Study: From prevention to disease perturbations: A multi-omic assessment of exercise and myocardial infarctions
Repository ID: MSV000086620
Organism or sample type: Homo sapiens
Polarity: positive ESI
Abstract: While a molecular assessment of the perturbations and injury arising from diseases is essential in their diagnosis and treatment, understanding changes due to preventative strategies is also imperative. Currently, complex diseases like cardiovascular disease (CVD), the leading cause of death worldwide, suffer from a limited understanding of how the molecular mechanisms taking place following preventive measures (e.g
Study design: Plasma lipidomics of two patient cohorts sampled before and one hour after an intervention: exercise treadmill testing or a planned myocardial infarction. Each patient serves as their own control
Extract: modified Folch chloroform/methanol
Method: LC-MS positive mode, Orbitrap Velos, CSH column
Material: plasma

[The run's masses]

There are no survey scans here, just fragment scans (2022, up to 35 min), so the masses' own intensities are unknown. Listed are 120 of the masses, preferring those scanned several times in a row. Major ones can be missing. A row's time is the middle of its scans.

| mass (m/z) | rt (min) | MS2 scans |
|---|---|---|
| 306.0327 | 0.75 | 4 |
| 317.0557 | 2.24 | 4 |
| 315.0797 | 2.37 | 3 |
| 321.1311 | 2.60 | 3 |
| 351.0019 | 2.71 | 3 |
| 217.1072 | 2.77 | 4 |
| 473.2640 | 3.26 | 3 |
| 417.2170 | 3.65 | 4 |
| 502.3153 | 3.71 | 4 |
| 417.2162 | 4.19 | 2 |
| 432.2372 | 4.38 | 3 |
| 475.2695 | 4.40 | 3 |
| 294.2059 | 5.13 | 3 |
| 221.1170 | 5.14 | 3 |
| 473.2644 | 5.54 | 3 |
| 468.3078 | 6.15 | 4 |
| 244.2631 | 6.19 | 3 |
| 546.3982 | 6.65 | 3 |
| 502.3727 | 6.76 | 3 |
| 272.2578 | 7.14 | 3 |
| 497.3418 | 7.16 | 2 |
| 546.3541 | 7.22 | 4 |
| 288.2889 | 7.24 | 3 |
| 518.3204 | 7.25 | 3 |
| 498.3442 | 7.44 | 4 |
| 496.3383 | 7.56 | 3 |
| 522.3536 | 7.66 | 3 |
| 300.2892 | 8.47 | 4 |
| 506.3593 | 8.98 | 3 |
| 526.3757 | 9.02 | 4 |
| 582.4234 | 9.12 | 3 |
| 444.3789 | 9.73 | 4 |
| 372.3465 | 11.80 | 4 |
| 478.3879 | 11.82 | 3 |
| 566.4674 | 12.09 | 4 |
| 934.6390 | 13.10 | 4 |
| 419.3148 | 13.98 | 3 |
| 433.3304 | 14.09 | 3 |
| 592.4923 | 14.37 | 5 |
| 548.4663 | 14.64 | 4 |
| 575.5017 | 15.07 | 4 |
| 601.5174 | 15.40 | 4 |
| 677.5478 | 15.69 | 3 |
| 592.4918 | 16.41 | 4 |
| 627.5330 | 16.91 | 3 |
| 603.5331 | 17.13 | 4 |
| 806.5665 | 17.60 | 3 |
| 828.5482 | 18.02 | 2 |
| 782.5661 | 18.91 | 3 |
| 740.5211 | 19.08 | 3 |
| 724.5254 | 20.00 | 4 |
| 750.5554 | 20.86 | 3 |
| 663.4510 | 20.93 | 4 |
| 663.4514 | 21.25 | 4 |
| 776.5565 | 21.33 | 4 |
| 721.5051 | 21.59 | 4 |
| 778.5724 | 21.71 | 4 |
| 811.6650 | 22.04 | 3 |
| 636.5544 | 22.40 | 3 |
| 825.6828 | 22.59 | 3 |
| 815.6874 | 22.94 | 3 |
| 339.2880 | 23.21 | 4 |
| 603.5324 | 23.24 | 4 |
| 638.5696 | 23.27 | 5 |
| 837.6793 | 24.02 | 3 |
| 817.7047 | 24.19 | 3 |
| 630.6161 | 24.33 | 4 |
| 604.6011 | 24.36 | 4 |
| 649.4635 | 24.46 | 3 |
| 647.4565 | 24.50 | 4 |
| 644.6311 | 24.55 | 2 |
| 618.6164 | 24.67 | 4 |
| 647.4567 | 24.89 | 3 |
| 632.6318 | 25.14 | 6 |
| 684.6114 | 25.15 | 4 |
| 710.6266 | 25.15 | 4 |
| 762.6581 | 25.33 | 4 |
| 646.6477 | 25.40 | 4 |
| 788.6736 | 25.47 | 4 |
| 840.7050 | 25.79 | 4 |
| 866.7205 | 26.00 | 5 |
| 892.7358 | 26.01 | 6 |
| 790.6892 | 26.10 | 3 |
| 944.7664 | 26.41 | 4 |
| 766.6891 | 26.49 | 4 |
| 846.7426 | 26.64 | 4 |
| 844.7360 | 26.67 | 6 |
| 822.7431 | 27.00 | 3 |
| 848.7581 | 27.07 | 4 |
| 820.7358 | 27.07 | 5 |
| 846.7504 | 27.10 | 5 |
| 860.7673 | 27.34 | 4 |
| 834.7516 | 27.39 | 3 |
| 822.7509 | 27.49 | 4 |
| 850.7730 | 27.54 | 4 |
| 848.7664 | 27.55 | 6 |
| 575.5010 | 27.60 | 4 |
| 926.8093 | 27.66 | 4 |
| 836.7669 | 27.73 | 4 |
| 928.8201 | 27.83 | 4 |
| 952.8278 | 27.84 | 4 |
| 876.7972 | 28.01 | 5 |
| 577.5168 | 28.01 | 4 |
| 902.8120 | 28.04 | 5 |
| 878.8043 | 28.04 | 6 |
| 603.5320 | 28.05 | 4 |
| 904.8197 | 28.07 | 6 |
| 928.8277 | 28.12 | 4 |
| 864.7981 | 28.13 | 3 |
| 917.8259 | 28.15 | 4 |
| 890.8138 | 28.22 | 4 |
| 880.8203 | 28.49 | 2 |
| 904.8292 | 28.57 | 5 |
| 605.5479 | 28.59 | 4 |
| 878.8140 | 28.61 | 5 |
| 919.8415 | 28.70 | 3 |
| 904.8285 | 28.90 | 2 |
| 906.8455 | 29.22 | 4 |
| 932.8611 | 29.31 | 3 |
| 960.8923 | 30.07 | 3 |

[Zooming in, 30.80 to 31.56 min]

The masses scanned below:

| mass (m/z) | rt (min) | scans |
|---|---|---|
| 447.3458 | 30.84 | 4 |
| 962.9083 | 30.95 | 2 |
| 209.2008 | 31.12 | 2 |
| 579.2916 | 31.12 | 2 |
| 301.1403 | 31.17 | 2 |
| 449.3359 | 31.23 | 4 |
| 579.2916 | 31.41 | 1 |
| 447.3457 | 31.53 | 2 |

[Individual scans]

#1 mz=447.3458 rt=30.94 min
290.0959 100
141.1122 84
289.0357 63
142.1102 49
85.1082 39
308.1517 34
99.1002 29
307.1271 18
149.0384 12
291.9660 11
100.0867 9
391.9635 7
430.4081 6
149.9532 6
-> Ion formula probably C28H47O4+. This scan alone may not settle the call. Much of the strong signal is not assigned to this ion.

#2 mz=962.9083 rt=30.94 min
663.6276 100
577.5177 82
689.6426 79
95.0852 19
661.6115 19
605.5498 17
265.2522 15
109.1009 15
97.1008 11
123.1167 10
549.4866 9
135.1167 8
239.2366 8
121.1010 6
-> [M+NH4]+ of TG 58:1, C61H116O6 (rule-based lipid annotation).

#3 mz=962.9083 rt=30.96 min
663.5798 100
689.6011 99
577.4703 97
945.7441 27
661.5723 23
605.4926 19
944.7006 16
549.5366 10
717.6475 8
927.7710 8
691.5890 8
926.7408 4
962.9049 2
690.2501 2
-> Ion formula C61H120NO6+; adduct and structure open. This scan alone may not settle the call. Much of the strong signal is not assigned to this ion.

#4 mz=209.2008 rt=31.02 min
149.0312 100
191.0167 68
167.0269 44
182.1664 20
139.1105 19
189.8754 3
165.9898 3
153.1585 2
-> Reads as siloxane background ion. This scan alone may not settle the call.

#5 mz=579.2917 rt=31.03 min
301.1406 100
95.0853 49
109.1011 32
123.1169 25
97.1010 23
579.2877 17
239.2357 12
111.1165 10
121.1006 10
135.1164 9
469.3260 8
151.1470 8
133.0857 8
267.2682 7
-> Ion formula probably C32H44NaO8+.

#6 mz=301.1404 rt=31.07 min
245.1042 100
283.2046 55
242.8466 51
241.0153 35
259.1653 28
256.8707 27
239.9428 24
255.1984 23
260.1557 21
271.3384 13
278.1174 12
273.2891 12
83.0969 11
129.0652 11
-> Ion formula probably C16H22NaO4+. This scan alone may not settle the call.

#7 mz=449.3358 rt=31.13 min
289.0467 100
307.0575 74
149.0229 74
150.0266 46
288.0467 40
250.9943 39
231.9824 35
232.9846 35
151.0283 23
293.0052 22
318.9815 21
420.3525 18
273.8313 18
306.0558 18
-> Ion formula probably C26H45N2O4+. This scan alone may not settle the call.

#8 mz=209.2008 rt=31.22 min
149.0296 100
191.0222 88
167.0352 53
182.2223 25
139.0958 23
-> Reads as siloxane background ion. This scan alone may not settle the call.

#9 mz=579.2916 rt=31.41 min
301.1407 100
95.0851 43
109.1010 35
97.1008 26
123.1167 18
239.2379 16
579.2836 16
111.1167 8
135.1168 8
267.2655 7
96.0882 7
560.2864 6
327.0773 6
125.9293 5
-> Ion formula probably C32H44NaO8+.

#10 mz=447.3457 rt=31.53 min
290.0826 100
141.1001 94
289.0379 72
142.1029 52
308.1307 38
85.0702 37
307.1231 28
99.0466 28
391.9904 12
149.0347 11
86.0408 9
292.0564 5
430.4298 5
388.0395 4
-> Ion formula probably C28H47O4+. This scan alone may not settle the call. Much of the strong signal is not assigned to this ion.

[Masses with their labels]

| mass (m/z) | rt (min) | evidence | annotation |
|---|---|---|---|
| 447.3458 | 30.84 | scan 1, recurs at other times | tentatively C28H47O4+ (the spectrum may be mixed) (perhaps background, or a peak's tail) |
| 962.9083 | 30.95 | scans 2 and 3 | TG 58:1, C61H116O6 [M+NH4]+ |
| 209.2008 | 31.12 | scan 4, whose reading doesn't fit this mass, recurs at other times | no label (perhaps background, or a peak's tail) |
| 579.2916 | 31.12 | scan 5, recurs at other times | tentatively C32H44NaO8+ (perhaps background, or a peak's tail) |
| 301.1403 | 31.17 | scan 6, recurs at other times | tentatively C16H22NaO4+ (perhaps background, or a peak's tail) |
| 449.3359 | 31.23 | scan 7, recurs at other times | tentatively C26H45N2O4+ (perhaps background, or a peak's tail) |
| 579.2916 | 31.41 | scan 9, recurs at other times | tentatively C32H44NaO8+ (perhaps background, or a peak's tail) |
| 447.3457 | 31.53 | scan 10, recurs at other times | tentatively C28H47O4+ (the spectrum may be mixed) (perhaps background, or a peak's tail) |